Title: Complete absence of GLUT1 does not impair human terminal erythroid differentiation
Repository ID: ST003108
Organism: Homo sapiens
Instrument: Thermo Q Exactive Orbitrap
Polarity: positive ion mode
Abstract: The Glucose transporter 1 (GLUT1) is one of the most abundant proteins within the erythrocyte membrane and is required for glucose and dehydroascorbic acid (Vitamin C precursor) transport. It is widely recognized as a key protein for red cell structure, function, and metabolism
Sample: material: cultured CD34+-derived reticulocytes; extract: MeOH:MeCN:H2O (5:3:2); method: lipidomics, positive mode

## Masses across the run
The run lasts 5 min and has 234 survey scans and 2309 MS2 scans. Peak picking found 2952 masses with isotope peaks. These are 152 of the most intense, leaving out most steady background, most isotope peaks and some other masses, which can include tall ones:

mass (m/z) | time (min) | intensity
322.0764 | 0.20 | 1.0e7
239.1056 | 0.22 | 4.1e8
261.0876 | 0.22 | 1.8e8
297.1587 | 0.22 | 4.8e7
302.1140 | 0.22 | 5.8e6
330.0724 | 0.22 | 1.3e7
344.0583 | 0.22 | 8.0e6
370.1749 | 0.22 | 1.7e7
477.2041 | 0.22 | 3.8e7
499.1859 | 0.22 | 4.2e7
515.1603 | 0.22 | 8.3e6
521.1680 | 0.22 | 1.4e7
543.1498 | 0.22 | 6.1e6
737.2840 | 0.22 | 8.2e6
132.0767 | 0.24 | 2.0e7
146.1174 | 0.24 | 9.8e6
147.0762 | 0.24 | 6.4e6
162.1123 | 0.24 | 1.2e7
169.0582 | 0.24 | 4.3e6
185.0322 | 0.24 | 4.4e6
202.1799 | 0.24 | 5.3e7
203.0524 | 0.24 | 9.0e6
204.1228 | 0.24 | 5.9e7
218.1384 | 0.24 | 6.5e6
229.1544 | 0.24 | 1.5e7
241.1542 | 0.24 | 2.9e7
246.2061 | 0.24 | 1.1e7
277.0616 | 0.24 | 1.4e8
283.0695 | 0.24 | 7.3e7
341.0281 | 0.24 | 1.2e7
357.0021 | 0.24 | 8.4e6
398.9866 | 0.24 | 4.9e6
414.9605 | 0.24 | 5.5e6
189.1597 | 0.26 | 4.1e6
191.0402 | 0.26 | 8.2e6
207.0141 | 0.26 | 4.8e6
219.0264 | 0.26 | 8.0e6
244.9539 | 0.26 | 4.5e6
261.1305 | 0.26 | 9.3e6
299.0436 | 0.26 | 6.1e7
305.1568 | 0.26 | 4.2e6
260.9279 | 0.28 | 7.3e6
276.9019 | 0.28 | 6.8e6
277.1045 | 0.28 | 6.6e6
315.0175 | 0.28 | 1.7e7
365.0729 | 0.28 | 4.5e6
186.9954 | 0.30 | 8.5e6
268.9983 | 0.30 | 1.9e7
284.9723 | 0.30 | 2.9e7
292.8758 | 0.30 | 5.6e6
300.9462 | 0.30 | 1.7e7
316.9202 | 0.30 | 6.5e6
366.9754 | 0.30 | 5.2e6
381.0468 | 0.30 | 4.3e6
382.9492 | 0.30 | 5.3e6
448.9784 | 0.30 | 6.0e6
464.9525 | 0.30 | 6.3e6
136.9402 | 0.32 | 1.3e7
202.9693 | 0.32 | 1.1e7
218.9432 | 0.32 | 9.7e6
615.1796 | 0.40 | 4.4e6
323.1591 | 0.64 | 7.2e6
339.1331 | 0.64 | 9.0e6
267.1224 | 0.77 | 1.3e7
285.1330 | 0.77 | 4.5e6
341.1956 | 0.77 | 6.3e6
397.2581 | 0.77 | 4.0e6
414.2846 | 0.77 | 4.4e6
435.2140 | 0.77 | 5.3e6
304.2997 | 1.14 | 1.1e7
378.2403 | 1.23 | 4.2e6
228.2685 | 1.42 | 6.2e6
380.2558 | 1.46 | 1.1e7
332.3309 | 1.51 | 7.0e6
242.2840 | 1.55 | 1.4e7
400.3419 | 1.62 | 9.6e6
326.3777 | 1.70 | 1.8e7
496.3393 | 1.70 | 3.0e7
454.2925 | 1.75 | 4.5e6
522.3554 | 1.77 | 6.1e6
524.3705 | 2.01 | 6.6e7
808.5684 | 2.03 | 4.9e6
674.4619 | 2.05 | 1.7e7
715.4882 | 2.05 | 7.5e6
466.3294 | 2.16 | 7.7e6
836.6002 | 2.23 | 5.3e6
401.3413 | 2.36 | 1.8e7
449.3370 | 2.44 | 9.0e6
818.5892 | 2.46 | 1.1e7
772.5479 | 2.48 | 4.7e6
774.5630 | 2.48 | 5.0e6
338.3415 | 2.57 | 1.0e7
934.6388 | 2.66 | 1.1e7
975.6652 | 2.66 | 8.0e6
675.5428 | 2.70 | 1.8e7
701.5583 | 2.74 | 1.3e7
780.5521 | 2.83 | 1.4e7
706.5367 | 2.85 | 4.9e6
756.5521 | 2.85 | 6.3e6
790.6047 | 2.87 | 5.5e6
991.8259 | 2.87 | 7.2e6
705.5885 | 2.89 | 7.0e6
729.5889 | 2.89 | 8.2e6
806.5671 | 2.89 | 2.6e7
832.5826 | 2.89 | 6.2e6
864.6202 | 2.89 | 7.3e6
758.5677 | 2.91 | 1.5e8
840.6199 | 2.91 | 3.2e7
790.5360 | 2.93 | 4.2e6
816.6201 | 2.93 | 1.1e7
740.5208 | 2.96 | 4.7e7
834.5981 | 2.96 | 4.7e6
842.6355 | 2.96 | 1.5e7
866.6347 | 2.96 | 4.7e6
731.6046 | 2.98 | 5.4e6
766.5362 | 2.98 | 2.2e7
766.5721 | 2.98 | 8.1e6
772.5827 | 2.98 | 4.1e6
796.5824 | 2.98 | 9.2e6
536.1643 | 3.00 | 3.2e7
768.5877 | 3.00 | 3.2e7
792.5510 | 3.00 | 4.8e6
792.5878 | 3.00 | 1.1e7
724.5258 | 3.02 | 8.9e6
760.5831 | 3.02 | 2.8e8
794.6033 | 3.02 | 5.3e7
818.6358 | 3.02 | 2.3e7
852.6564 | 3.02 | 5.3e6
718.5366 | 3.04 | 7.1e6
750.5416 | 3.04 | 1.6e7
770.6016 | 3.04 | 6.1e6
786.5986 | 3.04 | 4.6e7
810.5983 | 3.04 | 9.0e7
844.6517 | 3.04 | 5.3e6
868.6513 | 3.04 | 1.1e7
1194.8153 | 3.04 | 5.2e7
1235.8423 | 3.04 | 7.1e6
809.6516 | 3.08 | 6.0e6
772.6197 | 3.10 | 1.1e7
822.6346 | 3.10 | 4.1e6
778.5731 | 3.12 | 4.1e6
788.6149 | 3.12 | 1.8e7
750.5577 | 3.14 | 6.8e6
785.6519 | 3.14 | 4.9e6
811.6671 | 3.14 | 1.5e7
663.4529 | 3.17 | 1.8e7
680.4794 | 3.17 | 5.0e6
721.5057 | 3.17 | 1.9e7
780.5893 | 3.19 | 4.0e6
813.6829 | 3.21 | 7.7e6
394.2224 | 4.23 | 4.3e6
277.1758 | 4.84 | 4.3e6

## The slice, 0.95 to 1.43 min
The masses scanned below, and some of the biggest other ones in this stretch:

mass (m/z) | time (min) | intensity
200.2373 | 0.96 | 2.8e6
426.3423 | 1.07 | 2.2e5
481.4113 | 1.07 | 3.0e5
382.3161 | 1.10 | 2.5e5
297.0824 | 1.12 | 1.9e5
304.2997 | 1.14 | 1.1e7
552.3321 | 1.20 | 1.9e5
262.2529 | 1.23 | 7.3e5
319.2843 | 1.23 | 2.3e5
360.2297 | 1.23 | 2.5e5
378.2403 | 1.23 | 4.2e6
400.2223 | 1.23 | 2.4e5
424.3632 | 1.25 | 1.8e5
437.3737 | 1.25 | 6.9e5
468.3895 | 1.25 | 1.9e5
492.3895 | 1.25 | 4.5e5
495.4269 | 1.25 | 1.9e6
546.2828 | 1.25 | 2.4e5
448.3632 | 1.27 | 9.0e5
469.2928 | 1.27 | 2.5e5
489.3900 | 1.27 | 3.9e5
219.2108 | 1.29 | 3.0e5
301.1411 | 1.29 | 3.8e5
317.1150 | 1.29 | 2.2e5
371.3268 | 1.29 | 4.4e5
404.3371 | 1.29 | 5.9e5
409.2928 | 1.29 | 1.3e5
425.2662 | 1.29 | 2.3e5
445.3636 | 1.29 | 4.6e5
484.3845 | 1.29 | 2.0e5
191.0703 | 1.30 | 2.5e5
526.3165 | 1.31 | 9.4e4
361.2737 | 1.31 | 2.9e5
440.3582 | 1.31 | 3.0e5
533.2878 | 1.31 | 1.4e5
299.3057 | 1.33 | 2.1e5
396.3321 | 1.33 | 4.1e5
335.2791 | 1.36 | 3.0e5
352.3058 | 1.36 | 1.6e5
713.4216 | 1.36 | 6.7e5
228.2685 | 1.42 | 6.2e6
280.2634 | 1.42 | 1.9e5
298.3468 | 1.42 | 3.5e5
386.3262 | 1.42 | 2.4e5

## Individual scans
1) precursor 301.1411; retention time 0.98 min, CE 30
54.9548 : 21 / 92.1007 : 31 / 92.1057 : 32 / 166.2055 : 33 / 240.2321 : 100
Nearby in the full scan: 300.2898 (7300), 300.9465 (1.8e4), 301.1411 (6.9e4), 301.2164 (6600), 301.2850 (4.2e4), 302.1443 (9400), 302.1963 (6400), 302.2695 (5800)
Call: Best ion formula, uncertain: C16H22NaO4+. Much of the strong signal is not assigned to this ion. The spectrum may be mixed.

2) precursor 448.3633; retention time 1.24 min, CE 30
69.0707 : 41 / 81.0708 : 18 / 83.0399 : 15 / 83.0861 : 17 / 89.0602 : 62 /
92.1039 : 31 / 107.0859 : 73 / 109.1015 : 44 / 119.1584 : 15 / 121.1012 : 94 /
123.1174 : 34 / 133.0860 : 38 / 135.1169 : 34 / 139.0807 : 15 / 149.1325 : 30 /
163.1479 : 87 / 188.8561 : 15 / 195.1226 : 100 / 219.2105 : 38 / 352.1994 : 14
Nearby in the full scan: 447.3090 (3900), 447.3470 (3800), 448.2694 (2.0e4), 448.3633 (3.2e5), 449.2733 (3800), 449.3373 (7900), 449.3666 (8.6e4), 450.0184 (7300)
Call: Likely formula C24H46O6 ([M+NH4]+, ion C24H50NO6+). Estimated probability 0.95.
Annotated peaks: 69.0707: C5H9+; 81.0708: C6H9+; 83.0861: C6H11+; 107.0859: C8H11+; 109.1015: C8H13+; 121.1012: C9H13+; 123.1174: C9H15+; 135.1169: C10H15+; 149.1325: C11H17+; 163.1479: C12H19+; 195.1226: C8H19O5+; 219.2105: C16H27+

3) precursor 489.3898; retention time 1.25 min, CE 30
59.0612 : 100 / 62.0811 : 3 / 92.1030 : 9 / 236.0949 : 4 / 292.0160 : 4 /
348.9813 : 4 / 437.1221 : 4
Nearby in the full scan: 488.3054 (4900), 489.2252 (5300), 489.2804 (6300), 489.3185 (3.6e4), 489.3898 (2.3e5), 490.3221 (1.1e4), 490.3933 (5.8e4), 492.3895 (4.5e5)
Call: The ion is C26H53N2O6+. Another ion of the same compound would help confirm this. Estimated probability 0.96.
Annotated peaks: 59.0612: C2H7N2+

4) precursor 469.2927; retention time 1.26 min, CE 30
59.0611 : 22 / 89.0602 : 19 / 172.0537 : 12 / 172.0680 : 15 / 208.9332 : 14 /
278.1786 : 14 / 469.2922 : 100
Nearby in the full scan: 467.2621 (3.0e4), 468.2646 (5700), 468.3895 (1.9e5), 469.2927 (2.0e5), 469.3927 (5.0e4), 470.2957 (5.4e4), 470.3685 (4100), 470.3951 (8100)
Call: Appears at about the same time as scan 2, and the two masses fit one molecule, C24H46O6, as [M+NH4]+ there and [M+K]+ here. So this ion is probably C24H46KO6+.

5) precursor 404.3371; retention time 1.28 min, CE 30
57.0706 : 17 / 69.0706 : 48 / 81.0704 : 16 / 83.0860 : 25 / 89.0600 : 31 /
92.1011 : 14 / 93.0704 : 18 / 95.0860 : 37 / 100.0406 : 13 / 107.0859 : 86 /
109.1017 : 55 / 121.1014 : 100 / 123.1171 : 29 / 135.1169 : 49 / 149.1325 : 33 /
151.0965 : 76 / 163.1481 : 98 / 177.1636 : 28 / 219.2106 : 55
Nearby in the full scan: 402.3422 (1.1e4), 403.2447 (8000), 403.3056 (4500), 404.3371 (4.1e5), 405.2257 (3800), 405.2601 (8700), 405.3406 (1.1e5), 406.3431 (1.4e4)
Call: Likely formula C22H42O5 ([M+NH4]+, ion C22H46NO5+). Estimated probability 0.84.
Annotated peaks: 57.0706: C4H9+; 69.0706: C5H9+; 81.0704: C6H9+; 83.0860: C6H11+; 93.0704: C7H9+; 95.0860: C7H11+; 107.0859: C8H11+; 109.1017: C8H13+; 121.1014: C9H13+; 123.1171: C9H15+; 135.1169: C10H15+; 149.1325: C11H17+; 151.0965: C6H15O4+; 163.1481: C12H19+; 177.1636: C13H21+; 219.2106: C16H27+

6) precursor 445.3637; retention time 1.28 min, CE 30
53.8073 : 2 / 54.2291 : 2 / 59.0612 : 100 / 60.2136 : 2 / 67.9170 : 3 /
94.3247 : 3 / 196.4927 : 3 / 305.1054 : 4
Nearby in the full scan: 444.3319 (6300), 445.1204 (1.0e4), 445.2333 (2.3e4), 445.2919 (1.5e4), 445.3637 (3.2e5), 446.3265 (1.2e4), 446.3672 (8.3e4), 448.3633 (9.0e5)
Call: Best ion formula, uncertain: C24H49N2O5+. Another ion of the same compound would help confirm this. Estimated probability 0.73.
Annotated peaks: 59.0612: C2H7N2+

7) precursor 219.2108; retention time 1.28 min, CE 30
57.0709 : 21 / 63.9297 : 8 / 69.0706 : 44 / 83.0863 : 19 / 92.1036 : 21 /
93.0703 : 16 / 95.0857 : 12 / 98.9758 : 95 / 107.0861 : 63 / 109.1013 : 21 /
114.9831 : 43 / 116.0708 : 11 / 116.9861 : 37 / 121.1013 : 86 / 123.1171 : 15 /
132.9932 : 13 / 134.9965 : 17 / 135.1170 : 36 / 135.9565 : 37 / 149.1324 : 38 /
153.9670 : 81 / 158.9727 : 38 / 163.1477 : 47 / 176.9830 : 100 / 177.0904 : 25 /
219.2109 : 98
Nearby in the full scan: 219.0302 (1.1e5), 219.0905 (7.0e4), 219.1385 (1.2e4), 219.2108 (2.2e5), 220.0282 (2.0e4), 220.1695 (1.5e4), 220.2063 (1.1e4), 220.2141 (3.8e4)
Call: Elutes with scan 2, which has this ion among its fragments, so it may be a piece formed before the scan. From this scan alone: Best ion formula, uncertain: C16H27+. The spectrum may be mixed.

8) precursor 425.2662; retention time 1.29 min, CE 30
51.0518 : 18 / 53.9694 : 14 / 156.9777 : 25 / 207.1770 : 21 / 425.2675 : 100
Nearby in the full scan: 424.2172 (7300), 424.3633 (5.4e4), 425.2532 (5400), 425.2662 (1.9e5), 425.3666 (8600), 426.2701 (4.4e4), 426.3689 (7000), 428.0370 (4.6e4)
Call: Appears at about the same time as scan 5, and the two masses fit one molecule, C22H42O5, as [M+NH4]+ there and [M+K]+ here. So this ion is probably C22H42KO5+.

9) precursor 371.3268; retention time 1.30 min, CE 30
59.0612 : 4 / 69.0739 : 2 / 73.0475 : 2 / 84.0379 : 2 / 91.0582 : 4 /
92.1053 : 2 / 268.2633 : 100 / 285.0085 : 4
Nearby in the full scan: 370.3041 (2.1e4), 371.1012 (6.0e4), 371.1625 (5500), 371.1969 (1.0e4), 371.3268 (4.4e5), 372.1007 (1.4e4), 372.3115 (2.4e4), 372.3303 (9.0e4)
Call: The ion is C21H43N2O3+.

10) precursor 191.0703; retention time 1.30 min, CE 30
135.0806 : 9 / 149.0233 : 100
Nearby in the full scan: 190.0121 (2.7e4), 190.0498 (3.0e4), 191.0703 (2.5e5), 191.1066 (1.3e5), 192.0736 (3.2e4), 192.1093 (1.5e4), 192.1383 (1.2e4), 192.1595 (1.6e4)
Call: The ion is C11H11O3+. Estimated probability 0.99.
Annotated peaks: 135.0806: C9H11O+; 149.0233: C8H5O3+

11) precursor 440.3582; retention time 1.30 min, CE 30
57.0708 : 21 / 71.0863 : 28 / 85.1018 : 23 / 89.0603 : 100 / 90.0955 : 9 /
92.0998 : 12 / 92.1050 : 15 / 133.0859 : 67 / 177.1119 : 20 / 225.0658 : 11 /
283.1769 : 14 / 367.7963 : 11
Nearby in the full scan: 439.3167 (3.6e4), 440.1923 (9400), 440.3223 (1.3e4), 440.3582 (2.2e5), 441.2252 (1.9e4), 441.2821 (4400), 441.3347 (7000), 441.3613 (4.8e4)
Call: [M+NH4]+ of C22H46O7; a weak lead is CCCCCCCCCCOCCOCCOCCOCCOCCOCCO or something close to it. Estimated probability 0.61. Likely class: Organooxygen compounds.
Annotated peaks: 57.0708: C4H9+; 71.0863: C5H11+; 85.1018: C6H13+; 89.0603: C4H9O2+; 133.0859: C6H13O3+; 177.1119: C8H17O4+; 283.1769: C12H27O7+

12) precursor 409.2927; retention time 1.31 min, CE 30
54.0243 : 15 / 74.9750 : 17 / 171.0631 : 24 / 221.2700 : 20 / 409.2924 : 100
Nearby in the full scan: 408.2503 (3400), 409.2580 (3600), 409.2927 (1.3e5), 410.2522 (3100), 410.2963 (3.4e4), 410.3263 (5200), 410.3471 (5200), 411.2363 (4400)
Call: Comes out with scan 5, and the two masses fit one molecule, C22H42O5, as [M+NH4]+ there and [M+Na]+ here. That would make the ion C22H42NaO5+.

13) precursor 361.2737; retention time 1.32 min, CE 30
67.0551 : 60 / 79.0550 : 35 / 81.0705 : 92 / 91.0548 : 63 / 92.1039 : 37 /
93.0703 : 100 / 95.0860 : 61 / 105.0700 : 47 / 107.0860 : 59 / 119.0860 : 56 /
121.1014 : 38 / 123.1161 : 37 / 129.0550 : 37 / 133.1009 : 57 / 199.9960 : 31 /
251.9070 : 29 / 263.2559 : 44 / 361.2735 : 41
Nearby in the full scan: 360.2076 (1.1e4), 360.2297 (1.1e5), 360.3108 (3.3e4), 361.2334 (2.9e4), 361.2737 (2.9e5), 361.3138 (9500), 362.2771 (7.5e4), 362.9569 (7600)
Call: The ion is C23H37O3+. Estimated probability 1.00. Likely class: Fatty Acyls.
Annotated peaks: 67.0551: C5H7+; 79.0550: C6H7+; 81.0705: C6H9+; 91.0548: C7H7+; 93.0703: C7H9+; 95.0860: C7H11+; 105.0700: C8H9+; 107.0860: C8H11+; 119.0860: C9H11+; 121.1014: C9H13+; 129.0550: C6H9O3+; 133.1009: C10H13+; 361.2735: C23H37O3+ precursor

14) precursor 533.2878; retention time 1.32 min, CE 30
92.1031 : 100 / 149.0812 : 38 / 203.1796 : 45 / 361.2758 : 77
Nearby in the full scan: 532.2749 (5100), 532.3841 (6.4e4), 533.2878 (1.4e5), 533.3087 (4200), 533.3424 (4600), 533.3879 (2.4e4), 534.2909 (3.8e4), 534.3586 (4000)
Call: Best ion formula, uncertain: C26H46O9P+. Estimated probability 0.53.
Annotated peaks: 149.0812: C6H13O4+; 203.1796: C15H23+; 361.2758: C23H37O3+

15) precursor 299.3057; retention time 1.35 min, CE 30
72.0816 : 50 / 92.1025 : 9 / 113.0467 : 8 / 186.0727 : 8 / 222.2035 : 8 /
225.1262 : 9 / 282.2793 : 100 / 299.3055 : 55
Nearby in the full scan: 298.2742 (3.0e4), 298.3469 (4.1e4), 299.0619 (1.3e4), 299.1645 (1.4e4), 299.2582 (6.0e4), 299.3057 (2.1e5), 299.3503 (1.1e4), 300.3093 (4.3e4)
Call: [M+H]+ of C18H38N2O; a weak lead is N-(4-aminobutyl)tetradecanamide, CCCCCCCCCCCCCC(=O)NCCCCN or something close to it. Estimated probability 0.59.
Annotated peaks: 72.0816: C4H10N+; 282.2793: C18H36NO+; 299.3055: C18H39N2O+ precursor

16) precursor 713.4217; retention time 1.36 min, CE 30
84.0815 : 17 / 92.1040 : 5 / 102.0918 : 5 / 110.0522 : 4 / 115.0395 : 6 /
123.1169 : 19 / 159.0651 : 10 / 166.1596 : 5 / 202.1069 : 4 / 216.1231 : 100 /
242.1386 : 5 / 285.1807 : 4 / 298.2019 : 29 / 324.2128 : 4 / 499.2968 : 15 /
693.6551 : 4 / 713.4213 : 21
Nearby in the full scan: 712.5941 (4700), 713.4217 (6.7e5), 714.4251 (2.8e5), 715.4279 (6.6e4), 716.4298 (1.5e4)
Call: Best ion formula, uncertain: C36H61N2O12+. Estimated probability 0.67.
Annotated peaks: 84.0815: C5H10N+; 102.0918: C5H12NO+; 115.0395: C5H7O3+; 123.1169: C9H15+; 159.0651: C7H11O4+; 166.1596: C11H20N+; 216.1231: C10H18NO4+; 242.1386: C12H20NO4+; 298.2019: C16H28NO4+; 713.4213: C36H61N2O12+ precursor

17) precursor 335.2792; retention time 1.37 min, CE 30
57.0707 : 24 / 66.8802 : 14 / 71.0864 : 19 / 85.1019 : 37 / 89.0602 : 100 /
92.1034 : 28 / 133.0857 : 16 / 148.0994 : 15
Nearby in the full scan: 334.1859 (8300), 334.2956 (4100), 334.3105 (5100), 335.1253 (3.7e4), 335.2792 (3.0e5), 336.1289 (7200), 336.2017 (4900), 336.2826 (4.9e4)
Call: [M+H]+ of C18H38O5; a weak lead is 2-[2-[2-(2-decoxyethoxy)ethoxy]ethoxy]ethanol, CCCCCCCCCCOCCOCCOCCOCCO or something close to it. Estimated probability 0.66. Likely class: Organooxygen compounds.
Annotated peaks: 57.0707: C4H9+; 71.0864: C5H11+; 85.1019: C6H13+

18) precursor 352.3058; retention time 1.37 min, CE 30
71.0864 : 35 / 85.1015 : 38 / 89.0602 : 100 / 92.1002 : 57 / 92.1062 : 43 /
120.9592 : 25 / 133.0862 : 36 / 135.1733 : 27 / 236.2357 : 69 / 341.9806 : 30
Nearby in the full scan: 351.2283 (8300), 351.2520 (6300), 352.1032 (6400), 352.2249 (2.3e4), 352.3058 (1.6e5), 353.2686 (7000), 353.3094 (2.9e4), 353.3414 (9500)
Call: Appears at about the same time as scan 17, and the two masses fit one molecule, C18H38O5, as [M+H]+ there and [M+NH4]+ here. So this ion is probably C18H42NO5+.

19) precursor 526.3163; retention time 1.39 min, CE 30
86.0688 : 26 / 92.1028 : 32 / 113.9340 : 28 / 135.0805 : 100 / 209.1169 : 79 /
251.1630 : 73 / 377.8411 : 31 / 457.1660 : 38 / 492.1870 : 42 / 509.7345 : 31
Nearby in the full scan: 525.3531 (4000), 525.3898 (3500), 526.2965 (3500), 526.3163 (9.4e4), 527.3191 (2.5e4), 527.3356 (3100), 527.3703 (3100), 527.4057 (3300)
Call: The ion is C31H44NO6+. This scan alone may not settle the call.

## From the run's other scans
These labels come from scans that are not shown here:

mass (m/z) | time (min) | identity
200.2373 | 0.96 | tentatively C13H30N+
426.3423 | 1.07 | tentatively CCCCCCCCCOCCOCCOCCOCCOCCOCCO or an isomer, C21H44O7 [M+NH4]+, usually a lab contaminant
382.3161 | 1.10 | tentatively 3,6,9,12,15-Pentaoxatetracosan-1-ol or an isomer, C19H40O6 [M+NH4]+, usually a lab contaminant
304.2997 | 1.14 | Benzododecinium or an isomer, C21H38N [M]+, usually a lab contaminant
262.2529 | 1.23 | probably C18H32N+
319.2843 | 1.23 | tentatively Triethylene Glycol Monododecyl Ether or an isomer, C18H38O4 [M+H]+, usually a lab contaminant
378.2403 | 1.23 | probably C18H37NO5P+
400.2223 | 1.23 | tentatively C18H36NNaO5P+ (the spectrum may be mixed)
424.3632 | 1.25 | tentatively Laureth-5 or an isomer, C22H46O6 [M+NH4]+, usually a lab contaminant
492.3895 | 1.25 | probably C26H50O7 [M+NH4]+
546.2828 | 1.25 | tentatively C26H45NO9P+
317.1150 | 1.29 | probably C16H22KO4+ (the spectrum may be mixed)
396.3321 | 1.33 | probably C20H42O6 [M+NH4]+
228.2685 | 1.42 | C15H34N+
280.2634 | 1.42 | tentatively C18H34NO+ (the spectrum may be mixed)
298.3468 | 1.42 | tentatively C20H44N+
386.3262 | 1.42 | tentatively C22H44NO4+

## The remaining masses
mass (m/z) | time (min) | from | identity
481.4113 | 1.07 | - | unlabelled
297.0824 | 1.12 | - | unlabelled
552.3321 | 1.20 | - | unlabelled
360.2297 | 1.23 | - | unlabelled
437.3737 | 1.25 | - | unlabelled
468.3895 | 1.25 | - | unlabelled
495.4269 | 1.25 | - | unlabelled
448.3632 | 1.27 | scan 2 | probably C24H46O6 [M+NH4]+
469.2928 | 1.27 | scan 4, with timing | probably [M+K]+ of the molecule that gives 448.3632 (C24H46O6)
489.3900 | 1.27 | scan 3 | probably C26H53N2O6+
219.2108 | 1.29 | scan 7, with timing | C16H27+, probably an in-source fragment of the molecule that gives 448.3632 (C24H46O6)
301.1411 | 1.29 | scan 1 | tentatively C16H22NaO4+ (the spectrum may be mixed)
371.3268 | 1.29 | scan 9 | probably C21H43N2O3+
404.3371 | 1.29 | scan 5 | probably C22H42O5 [M+NH4]+
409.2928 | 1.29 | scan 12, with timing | probably [M+Na]+ of the molecule that gives 404.3371 (C22H42O5)
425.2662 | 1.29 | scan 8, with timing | probably [M+K]+ of the molecule that gives 404.3371 (C22H42O5)
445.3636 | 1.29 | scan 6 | tentatively C24H49N2O5+
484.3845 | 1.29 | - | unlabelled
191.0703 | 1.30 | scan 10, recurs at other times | C11H11O3+ (perhaps background, or a peak's tail)
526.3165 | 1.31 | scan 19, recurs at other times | probably C31H44NO6+ (perhaps background, or a peak's tail)
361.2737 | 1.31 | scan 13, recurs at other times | C23H37O3+ (perhaps background, or a peak's tail)
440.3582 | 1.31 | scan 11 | tentatively CCCCCCCCCCOCCOCCOCCOCCOCCOCCO or an isomer, C22H46O7 [M+NH4]+, usually a lab contaminant
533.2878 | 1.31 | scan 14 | tentatively C26H46O9P+
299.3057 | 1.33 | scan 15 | tentatively N-(4-aminobutyl)tetradecanamide or an isomer, C18H38N2O [M+H]+
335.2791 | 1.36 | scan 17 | tentatively 2-[2-[2-(2-decoxyethoxy)ethoxy]ethoxy]ethanol or an isomer, C18H38O5 [M+H]+, usually a lab contaminant
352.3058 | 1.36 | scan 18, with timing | probably [M+NH4]+ of the molecule that gives 335.2791 (C18H38O5), usually a lab contaminant
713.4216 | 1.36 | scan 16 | tentatively C36H61N2O12+

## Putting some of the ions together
- At 1.27 min, 3 masses probably come from one molecule, C24H46O6: 448.3632 [M+NH4]+, 469.2928 [M+K]+ and 219.2108 fragment.
- At 1.29 min, 3 masses probably come from one molecule, C22H42O5: 404.3371 [M+NH4]+, 409.2928 [M+Na]+ and 425.2662 [M+K]+.
- At 1.36 min, 2 masses probably come from one molecule, tentatively 2-[2-[2-(2-decoxyethoxy)ethoxy]ethoxy]ethanol or an isomer (C18H38O5), usually a lab contaminant: 335.2791 [M+H]+ and 352.3058 [M+NH4]+.